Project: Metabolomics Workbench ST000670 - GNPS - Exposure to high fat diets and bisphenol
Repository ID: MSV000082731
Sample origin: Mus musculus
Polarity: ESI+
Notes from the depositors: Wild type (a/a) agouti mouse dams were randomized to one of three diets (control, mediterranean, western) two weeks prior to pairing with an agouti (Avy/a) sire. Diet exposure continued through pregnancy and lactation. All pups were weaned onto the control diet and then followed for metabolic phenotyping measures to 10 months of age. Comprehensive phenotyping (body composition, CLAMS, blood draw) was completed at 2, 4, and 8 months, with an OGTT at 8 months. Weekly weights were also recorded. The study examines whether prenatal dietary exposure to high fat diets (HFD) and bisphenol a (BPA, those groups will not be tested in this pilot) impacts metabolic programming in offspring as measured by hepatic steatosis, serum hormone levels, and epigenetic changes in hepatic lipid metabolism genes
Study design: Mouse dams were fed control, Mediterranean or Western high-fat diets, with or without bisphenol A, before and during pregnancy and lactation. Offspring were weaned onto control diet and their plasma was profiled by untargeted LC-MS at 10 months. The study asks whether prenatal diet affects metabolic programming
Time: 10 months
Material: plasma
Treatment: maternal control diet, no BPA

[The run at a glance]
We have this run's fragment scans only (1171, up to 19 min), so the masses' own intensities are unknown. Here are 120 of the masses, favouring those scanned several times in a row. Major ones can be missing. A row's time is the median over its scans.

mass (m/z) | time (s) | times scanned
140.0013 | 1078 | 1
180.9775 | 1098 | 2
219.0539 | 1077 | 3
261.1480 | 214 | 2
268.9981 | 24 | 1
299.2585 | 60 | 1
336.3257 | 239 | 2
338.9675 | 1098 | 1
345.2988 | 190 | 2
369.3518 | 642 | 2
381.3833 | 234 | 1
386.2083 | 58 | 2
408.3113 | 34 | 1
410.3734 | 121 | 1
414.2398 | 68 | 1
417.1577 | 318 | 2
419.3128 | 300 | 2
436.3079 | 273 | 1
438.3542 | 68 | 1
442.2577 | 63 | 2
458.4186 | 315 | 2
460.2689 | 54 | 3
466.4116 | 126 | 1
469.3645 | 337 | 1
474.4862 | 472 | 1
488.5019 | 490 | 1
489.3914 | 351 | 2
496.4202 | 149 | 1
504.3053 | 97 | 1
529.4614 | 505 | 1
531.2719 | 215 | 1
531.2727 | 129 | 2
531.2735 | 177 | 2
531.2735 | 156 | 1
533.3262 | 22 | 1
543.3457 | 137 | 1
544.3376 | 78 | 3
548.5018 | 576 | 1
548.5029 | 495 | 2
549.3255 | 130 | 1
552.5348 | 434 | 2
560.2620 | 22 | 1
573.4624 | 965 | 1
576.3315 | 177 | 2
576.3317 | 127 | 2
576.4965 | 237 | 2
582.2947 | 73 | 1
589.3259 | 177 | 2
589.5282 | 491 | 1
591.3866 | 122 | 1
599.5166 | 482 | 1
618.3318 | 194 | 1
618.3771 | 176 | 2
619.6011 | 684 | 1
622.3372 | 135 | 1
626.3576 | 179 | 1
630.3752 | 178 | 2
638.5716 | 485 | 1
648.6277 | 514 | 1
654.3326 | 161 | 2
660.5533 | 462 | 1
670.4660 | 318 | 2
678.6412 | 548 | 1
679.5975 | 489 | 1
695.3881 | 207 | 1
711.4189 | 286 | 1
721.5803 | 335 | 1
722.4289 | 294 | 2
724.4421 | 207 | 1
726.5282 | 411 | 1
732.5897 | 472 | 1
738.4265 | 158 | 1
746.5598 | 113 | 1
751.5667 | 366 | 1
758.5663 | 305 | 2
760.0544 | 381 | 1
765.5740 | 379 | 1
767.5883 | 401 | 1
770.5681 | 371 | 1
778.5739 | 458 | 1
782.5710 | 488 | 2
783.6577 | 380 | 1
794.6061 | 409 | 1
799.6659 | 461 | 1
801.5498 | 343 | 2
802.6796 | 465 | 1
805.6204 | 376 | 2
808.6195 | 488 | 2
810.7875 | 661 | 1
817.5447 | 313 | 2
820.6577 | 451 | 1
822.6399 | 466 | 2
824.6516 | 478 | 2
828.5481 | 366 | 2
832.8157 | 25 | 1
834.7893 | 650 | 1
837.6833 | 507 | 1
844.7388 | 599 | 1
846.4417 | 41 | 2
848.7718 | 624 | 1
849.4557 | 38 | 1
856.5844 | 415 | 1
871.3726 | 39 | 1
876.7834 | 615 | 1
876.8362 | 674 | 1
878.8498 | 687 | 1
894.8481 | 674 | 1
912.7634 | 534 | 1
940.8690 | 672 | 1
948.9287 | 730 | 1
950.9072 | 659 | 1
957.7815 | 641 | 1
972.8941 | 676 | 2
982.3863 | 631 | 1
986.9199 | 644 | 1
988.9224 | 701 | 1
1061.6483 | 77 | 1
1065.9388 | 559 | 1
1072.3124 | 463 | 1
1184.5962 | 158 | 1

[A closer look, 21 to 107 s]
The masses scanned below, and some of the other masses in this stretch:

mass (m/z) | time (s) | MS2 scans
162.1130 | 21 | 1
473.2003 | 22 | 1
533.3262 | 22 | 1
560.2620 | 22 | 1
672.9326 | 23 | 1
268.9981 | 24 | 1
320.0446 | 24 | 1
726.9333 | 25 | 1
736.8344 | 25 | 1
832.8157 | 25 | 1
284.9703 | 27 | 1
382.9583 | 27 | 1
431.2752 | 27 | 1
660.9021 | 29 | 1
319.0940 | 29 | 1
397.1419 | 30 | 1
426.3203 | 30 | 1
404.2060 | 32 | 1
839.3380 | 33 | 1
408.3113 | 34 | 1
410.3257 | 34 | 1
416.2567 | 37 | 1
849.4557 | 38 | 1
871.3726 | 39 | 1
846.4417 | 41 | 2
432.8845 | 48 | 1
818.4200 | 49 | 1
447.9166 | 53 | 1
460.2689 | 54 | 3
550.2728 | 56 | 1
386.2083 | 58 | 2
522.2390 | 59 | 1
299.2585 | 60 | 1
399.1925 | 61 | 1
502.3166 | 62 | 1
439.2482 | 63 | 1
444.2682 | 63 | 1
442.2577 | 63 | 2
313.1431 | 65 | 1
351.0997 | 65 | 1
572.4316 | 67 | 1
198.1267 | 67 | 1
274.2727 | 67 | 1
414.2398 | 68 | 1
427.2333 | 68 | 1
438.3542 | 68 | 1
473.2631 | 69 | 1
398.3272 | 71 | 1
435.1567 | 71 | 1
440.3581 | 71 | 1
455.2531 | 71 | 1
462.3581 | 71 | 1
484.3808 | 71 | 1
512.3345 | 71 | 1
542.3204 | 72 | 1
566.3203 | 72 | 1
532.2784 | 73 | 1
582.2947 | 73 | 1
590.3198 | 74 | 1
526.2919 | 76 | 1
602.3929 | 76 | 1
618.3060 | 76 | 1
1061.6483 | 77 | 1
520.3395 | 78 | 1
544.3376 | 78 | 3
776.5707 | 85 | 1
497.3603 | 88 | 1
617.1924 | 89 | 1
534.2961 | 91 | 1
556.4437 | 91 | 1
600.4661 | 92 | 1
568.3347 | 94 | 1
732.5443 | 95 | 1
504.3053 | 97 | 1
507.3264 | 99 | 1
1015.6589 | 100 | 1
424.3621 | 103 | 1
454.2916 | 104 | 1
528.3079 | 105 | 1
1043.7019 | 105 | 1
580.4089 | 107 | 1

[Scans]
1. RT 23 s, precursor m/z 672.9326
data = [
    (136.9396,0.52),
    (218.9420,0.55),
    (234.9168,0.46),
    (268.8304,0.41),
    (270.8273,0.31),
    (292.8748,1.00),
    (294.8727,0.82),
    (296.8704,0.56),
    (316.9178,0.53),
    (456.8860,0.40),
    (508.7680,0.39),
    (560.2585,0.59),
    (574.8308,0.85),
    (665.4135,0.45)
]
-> Reads as inorganic or metal-containing ion. (p = 0.65)

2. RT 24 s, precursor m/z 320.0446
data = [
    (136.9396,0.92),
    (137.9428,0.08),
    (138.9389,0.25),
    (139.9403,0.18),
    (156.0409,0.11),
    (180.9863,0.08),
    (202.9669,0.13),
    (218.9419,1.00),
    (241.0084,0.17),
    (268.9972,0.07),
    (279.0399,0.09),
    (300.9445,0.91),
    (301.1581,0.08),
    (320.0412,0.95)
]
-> Reads as inorganic or metal-containing ion. (p = 0.65)

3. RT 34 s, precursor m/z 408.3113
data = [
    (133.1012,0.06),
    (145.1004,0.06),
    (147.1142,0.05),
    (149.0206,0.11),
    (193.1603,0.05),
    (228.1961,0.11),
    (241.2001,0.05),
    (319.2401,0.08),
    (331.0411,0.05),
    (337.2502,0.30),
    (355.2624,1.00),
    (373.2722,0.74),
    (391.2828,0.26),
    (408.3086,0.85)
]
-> Likely 12-Ketolithocholic acid, CC(CCC(=O)O)C1CCC2C3CCC4CC(O)CCC4(C)C3CC(=O)C12C or a close isomer (C24H38O4, [M+NH4]+). (p = 0.83).
Peaks: 133.1012 = C10H13+; 145.1004 = C11H13+; 228.1961 = C13H26NO2+; 319.2401 = C24H31+; 355.2624 = C24H35O2+ (loss of 2 H2O + NH3); 373.2722 = C24H37O3+ (loss of H2O + NH3); 391.2828 = C24H39O4+ (loss of NH3); 408.3086 = C24H42NO4+ precursor
Structure candidates for C24H38O4 [M+NH4]+, most likely first: 12-Ketolithocholic acid, CC(CCC(=O)O)C1CCC2C3CCC4CC(O)CCC4(C)C3CC(=O)C12C: 0.41; 3a,7k-chenodeoxy-cholic-acid, CC(CCC(=O)O)C1CCC2C3C(=O)CC4CC(O)CCC4(C)C3CCC12C: 0.12; 7beta-Hydroxy-12-oxo-5beta-cholan-24-oic Acid, CC(CCC(=O)O)C1CCC2C3C(O)CC4CCCCC4(C)C3CC(=O)C12C: 0.11; 3beta-Hydroxy-11-oxo-5beta-cholan-24-oic Acid, CC(CCC(=O)O)C1CCC2C3CCC4CC(O)CCC4(C)C3C(=O)CC12C: 0.07; CC(CC(O)C(=O)O)C1CCC2C3CCC4CCCCC4(C)C3CC(=O)C12C: 0.05; something else: 0.24

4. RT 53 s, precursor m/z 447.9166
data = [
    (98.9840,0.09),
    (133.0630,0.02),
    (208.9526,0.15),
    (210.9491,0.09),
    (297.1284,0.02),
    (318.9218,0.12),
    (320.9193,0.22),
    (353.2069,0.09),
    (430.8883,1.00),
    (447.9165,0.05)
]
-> Reads as inorganic or metal-containing ion. (p = 0.80)

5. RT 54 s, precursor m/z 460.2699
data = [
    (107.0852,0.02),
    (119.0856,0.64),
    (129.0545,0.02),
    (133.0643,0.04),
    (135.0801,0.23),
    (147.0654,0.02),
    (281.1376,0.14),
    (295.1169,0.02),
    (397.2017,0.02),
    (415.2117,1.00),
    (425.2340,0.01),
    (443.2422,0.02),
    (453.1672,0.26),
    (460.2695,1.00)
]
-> Ion formula probably C26H38NO6+. (p = 0.59).
Peaks: 119.0856 = C9H11+; 135.0801 = C9H11O+; 281.1376 = C15H21O5+; 415.2117 = C24H31O6+ (loss of C2H7N); 460.2695 = C26H38NO6+ precursor

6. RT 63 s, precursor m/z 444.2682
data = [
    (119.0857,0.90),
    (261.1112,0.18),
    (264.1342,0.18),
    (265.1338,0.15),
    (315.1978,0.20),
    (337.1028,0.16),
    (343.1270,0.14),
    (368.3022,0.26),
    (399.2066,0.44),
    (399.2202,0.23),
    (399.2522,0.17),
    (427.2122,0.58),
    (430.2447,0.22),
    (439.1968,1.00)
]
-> Low-mass fragments fit 119.0857 C9H11+. No formula scored well. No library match.

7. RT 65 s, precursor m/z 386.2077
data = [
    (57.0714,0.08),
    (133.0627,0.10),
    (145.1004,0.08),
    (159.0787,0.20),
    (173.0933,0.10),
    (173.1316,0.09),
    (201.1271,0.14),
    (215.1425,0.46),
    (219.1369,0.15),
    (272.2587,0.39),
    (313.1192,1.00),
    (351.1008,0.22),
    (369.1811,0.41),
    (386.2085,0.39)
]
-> Ion formula probably C21H28N3O4+. A better scan would help confirm this. (p = 0.73).
Peaks: 133.0627 = C7H7N3+•; 145.1004 = C11H13+; 159.0787 = C9H9N3+•; 173.1316 = C13H17+; 201.1271 = C14H17O+; 215.1425 = C15H19O+; 219.1369 = C14H19O2+; 313.1192 = C17H17N2O4+ (loss of C4H11N); 369.1811 = C21H25N2O4+ (loss of NH3); 386.2085 = C21H28N3O4+ precursor

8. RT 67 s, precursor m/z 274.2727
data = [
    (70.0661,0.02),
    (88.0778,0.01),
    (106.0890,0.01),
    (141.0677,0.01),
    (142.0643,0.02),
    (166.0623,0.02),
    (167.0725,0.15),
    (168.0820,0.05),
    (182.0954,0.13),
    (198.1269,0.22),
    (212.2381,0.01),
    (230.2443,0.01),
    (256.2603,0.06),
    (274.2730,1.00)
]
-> Ion formula probably C16H36NO2+.

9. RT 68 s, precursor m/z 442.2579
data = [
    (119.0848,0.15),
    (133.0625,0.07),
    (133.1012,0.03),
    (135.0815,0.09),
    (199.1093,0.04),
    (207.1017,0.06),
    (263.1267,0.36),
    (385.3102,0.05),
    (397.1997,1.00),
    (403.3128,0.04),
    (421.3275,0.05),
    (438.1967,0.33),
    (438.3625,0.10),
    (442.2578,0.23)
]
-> Ion formula probably C26H36NO5+. May be an in-source fragment. (p = 0.74).
Peaks: 119.0848 = C9H11+; 207.1017 = C12H15O3+; 263.1267 = C15H19O4+; 397.1997 = C24H29O5+ (loss of C2H7N); 442.2578 = C26H36NO5+ precursor

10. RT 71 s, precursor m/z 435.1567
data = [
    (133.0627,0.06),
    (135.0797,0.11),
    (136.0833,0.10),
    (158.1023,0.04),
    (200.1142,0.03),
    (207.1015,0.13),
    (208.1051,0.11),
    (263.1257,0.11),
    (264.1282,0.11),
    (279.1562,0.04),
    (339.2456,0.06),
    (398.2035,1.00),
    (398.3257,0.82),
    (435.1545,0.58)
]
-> Ion formula probably C22H28O7P+. May be an in-source fragment. Some main peaks are unassigned, so the spectrum may be mixed.

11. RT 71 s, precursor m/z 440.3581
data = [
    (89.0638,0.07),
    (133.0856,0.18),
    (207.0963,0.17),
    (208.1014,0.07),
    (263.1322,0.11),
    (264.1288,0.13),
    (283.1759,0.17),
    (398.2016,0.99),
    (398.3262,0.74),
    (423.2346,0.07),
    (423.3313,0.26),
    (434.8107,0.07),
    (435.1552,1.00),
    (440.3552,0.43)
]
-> Ion formula probably C22H50NO7+. A better scan would help confirm this. Some main peaks are unassigned, so the spectrum may be mixed.

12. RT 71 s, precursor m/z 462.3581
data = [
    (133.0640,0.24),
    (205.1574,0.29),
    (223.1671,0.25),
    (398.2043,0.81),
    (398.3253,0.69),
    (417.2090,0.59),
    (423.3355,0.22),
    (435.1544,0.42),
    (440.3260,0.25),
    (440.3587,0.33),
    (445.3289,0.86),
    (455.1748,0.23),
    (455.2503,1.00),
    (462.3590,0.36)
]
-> Ion formula probably C28H48NO4+. Some main peaks are unassigned, so the spectrum may be mixed.

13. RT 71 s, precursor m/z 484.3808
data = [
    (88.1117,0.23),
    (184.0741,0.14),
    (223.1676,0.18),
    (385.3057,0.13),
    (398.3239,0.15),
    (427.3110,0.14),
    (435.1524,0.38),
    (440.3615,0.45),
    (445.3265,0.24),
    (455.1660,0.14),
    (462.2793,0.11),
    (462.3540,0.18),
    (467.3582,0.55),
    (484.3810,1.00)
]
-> Low-mass fragments fit 88.1117 C5H14N+. No formula scored well. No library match.

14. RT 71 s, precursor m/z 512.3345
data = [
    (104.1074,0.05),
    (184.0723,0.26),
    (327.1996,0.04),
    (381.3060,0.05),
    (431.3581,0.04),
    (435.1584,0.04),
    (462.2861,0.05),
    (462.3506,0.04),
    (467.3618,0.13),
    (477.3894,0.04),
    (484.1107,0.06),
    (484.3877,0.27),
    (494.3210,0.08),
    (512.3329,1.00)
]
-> Ion formula probably C24H51NO8P+.

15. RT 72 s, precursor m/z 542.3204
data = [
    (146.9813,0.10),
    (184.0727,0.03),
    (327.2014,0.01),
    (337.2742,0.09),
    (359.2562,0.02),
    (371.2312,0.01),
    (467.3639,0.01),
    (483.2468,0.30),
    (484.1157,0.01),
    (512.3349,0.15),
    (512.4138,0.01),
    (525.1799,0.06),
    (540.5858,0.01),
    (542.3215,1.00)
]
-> C26H50NNaO7P+; most likely C26H50NO7P as [M+Na]+. No structure assigned. (p = 0.91). Likely class: Glycerophospholipids.
Peaks: 146.9813 = C2H5NaO4P+; 337.2742 = C21H37O3+; 483.2468 = C23H41NaO7P+ (loss of C3H9N); 542.3215 = C26H50NNaO7P+ precursor

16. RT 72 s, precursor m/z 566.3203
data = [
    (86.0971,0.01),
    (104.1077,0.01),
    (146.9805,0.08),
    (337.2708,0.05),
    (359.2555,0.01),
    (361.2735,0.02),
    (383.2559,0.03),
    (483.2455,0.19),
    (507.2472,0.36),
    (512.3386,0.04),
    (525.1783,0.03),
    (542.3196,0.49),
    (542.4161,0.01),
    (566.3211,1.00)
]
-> The ion is C28H50NNaO7P+.

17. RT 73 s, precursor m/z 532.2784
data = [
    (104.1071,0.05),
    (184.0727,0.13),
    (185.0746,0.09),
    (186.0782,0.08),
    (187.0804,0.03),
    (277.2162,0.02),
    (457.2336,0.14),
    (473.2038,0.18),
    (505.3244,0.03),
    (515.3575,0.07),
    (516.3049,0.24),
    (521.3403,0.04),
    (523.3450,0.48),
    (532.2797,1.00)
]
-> Losses from the precursor: C3H9N to 473.2038. Low-mass fragments fit 104.1071 C5H14NO+. No formula scored well. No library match.

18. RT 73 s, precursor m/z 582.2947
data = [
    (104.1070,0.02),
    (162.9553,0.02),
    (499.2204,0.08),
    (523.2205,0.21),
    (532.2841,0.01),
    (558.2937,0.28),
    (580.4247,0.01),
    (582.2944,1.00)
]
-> Ion formula probably C28H50KNO7P+. This ion alone may not settle the call. (p = 0.79).
Peaks: 104.1070 = C5H14NO+; 162.9553 = C2H5KO4P+; 499.2204 = C23H41KO7P+ (loss of C5H9N); 523.2205 = C25H41KO7P+ (loss of C3H9N); 582.2944 = C28H50KNO7P+ precursor

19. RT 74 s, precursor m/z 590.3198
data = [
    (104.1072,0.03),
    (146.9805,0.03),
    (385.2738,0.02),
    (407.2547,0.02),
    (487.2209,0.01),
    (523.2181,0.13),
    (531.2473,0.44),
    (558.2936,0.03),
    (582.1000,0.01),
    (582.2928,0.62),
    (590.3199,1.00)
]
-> The ion is C30H50NNaO7P+.

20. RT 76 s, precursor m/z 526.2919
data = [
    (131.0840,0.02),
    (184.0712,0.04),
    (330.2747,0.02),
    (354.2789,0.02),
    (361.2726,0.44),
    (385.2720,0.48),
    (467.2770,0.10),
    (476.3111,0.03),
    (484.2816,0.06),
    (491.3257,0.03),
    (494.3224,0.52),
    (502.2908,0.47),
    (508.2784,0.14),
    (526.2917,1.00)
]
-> Ion formula probably C27H45NO7P+.

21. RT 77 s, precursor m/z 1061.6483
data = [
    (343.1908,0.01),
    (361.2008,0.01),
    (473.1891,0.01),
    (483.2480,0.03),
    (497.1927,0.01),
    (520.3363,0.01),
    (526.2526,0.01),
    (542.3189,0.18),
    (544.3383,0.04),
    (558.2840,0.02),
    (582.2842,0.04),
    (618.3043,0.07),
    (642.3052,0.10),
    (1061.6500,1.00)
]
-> Ion formula probably C52H100N2NaO14P2+. This ion alone may not settle the call.

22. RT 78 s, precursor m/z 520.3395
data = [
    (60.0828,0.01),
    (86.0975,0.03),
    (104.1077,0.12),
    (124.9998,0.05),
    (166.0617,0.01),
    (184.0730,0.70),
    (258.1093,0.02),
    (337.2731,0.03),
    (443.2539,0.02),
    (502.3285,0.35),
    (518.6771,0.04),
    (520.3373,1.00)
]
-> [M+H]+ of LPC 18:2, C26H50NO7P (rule-based lipid annotation).
Peaks: 104.1077 = C5H14NO+; 124.9998 = C2H6O4P+; 184.0730 = C5H15NO4P+; 337.2731 = C21H37O3+; 502.3285 = C26H49NO6P+ (loss of H2O); 520.3373 = C26H51NO7P+ precursor

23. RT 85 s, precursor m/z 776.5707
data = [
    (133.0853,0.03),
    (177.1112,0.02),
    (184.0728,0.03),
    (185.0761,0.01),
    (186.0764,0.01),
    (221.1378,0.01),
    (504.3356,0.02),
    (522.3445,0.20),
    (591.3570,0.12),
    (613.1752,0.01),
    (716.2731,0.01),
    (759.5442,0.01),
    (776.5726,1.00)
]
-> Ion formula probably C38H82NO14+. A better scan would help confirm this.

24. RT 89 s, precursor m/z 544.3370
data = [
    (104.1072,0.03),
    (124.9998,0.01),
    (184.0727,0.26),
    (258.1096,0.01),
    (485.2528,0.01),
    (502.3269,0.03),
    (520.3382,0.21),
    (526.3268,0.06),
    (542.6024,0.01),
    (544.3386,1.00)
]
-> Fragments are those of a lysophosphatidylcholine. Mass fits LPC 20:4, C28H50NO7P, as [M+H]+.
Peaks: 104.1072 = C5H14NO+; 124.9998 = C2H6O4P+; 184.0727 = C5H15NO4P+; 502.3269 = C26H49NO6P+ (loss of C2H2O); 526.3268 = C28H49NO6P+ (loss of H2O); 544.3386 = C28H51NO7P+ precursor

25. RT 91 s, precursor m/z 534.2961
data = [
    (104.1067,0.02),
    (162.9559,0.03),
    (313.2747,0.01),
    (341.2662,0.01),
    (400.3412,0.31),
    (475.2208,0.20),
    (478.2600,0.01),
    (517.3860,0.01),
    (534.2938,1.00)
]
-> C24H50KNO7P+; most likely C24H50NO7P as [M+K]+. No structure assigned. (p = 0.74). Likely class: Glycerophospholipids. A better scan would help confirm this.
Peaks: 104.1067 = C5H14NO+; 162.9559 = C2H5KO4P+; 341.2662 = C20H37O4+; 400.3412 = C23H46NO4+; 475.2208 = C21H41KO7P+ (loss of C3H9N); 534.2938 = C24H50KNO7P+ precursor

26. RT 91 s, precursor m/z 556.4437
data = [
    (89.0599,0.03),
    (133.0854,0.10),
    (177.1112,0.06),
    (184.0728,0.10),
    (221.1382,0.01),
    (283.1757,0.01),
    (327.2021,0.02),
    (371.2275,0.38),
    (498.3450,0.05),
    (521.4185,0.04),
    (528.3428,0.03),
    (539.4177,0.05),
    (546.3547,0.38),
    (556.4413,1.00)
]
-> The ion is C28H62NO9+. (p = 0.98).
Peaks: 89.0599 = C4H9O2+; 133.0854 = C6H13O3+; 177.1112 = C8H17O4+; 327.2021 = C14H31O8+; 371.2275 = C16H35O9+; 539.4177 = C28H59O9+ (loss of NH3); 556.4413 = C28H62NO9+ precursor

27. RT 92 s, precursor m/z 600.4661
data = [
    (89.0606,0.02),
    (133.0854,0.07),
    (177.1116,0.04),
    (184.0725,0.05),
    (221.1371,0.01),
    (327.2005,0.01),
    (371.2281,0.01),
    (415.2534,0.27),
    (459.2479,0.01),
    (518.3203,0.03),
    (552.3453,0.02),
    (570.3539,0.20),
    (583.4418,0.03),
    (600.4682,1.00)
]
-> Tentatively Polidocanol, CCCCCCCCCCCCOCCOCCOCCOCCOCCOCCOCCOCCOCCO or a related isomer (C30H62O10, [M+NH4]+). (p = 0.62).
Peaks: 89.0606 = C4H9O2+; 133.0854 = C6H13O3+; 177.1116 = C8H17O4+; 221.1371 = C10H21O5+; 327.2005 = C14H31O8+; 371.2281 = C16H35O9+; 415.2534 = C18H39O10+; 583.4418 = C30H63O10+ (loss of NH3); 600.4682 = C30H66NO10+ precursor

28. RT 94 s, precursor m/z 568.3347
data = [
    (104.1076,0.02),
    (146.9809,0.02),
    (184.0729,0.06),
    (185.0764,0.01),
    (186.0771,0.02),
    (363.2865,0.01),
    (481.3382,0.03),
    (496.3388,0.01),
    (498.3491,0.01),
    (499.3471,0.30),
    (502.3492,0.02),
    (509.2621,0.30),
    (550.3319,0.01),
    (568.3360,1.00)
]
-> Ion formula probably C28H52NNaO7P+. A better scan would help confirm this. (p = 0.88).
Peaks: 104.1076 = C5H14NO+; 146.9809 = C2H5NaO4P+; 363.2865 = C21H40NaO3+; 509.2621 = C25H43NaO7P+ (loss of C3H9N); 568.3360 = C28H52NNaO7P+ precursor

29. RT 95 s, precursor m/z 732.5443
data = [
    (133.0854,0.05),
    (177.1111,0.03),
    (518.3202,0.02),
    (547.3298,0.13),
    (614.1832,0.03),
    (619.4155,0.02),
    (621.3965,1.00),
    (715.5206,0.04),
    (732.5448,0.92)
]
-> Ion formula probably C36H78NO13+. A better scan would help confirm this.

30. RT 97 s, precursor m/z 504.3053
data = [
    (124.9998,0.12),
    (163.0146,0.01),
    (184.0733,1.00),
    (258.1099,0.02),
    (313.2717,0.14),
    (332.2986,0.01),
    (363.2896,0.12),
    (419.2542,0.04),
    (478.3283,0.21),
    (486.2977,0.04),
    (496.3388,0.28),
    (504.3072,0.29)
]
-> Ion formula probably C25H47NO7P+. A better scan would help confirm this. (p = 0.68).
Peaks: 124.9998 = C2H6O4P+; 184.0733 = C5H15NO4P+; 313.2717 = C19H37O3+; 363.2896 = C23H39O3+; 419.2542 = C21H40O6P+ (loss of C4H7NO); 504.3072 = C25H47NO7P+ precursor

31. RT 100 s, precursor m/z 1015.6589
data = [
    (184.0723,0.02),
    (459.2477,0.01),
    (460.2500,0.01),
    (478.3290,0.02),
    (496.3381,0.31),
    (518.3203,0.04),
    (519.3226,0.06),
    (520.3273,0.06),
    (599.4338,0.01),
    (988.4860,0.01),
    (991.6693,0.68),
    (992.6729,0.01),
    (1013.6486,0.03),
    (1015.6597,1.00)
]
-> Ion formula probably C48H100N2NaO14P2+. The selected precursor is its M+2 isotope peak.

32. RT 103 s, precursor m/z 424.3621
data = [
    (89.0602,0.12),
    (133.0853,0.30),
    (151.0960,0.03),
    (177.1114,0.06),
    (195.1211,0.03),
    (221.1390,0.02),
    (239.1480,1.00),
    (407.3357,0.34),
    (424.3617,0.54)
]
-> Likely Laureth-5, CCCCCCCCCCCCOCCOCCOCCOCCOCCO or a close isomer (C22H46O6, [M+NH4]+). (p = 0.78).
Peaks: 239.1480 = C10H23O6+; 407.3357 = C22H47O6+ (loss of NH3); 424.3617 = C22H50NO6+ precursor

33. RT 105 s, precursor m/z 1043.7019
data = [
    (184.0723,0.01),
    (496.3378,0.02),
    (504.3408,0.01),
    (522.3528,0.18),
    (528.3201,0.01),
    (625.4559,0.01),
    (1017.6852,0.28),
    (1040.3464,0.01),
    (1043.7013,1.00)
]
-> A weak lead: LPC 18:1, C26H52NO7P, [2M+H]+. This ion alone may not settle the call. (p = 0.51).
Peaks: 496.3378 = C24H51NO7P+; 1017.6852 = C50H103N2O14P2+ (loss of C2H2); 1043.7013 = C52H105N2O14P2+ precursor

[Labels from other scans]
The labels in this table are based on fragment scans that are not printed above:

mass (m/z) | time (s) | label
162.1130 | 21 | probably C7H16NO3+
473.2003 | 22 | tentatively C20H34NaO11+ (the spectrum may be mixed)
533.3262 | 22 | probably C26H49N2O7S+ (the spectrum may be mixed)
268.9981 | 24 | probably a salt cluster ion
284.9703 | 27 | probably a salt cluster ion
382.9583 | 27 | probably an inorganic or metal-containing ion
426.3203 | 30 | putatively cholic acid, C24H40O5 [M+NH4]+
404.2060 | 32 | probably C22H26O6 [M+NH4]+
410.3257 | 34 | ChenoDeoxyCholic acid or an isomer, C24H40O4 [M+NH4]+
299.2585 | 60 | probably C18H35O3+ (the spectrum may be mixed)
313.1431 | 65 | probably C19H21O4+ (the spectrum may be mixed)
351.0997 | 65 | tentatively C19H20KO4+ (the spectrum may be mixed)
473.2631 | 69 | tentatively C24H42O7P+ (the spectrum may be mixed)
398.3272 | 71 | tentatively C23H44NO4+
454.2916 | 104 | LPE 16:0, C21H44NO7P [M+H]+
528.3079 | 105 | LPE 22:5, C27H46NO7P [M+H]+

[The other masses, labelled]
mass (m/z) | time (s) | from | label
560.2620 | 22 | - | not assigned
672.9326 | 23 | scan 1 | probably an inorganic or metal-containing ion
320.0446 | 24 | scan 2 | probably an inorganic or metal-containing ion
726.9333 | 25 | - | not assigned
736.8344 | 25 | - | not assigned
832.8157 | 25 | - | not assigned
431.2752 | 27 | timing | probably [M+Na]+ of the molecule that gives 426.3203 (putatively cholic acid)
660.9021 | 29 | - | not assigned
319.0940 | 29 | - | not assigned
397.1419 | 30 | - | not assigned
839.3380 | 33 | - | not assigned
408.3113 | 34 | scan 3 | likely 12-Ketolithocholic acid or an isomer, C24H38O4 [M+NH4]+
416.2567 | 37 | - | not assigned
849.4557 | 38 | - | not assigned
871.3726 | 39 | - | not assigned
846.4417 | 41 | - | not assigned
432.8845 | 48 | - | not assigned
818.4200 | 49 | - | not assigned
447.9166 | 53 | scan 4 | probably an inorganic or metal-containing ion
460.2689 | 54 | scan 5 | tentatively C26H38NO6+
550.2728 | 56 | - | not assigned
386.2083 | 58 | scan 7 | tentatively C21H28N3O4+
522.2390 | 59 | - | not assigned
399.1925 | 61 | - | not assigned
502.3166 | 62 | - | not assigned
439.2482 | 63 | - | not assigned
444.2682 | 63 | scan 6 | not assigned
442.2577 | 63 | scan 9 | tentatively C26H36NO5+
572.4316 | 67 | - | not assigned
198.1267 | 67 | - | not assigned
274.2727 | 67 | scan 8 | tentatively C16H36NO2+
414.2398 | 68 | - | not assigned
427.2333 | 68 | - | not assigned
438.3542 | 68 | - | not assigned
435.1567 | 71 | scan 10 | tentatively C22H28O7P+ (the spectrum may be mixed)
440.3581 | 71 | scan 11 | tentatively C22H50NO7+ (the spectrum may be mixed)
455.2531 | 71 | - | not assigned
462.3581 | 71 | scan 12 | tentatively C28H48NO4+ (the spectrum may be mixed)
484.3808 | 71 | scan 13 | not assigned
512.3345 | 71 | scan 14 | tentatively C24H51NO8P+
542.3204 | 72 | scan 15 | probably C26H50NO7P [M+Na]+
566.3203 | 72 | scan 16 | probably C28H50NNaO7P+
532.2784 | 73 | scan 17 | not assigned
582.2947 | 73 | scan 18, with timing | probably [M+K]+ of the molecule that gives 544.3376 (LPC 20:4)
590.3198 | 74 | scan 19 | probably C30H50NNaO7P+
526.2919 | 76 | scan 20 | tentatively C27H45NO7P+
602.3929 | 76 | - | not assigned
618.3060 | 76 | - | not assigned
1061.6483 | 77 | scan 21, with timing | probably [2M+Na]+ of the molecule that gives 520.3395 (LPC 18:2)
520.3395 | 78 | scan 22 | LPC 18:2, C26H50NO7P [M+H]+
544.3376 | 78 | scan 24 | LPC 20:4, C28H50NO7P [M+H]+
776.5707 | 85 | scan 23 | tentatively C38H82NO14+
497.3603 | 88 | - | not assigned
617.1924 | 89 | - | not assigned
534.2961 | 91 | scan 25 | probably C24H50NO7P [M+K]+
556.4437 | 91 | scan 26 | C28H62NO9+, in a PEG-type series, so probably a contaminant
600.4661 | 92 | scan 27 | tentatively Polidocanol or an isomer, C30H62O10 [M+NH4]+, usually a lab contaminant
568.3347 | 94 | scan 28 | tentatively C28H52NNaO7P+
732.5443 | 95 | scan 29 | tentatively C36H78NO13+
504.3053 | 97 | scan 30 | tentatively C25H47NO7P+
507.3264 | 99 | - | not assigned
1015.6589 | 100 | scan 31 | perhaps an isotope peak of C48H100N2NaO14P2+
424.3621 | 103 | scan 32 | likely Laureth-5 or an isomer, C22H46O6 [M+NH4]+, usually a lab contaminant
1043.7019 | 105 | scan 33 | tentatively LPC 18:1, C26H52NO7P [2M+H]+
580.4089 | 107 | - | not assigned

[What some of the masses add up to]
- At 30 s, 2 masses probably come from one molecule, putatively cholic acid (C24H40O5): 426.3203 [M+NH4]+ and 431.2752 [M+Na]+.
- At 78 s, 2 masses probably come from one molecule, LPC 18:2 (C26H50NO7P): 520.3395 [M+H]+ and 1061.6483 [2M+Na]+.
- At 78 s, 2 masses probably come from one molecule, LPC 20:4 (C28H50NO7P): 544.3376 [M+H]+ and 582.2947 [M+K]+.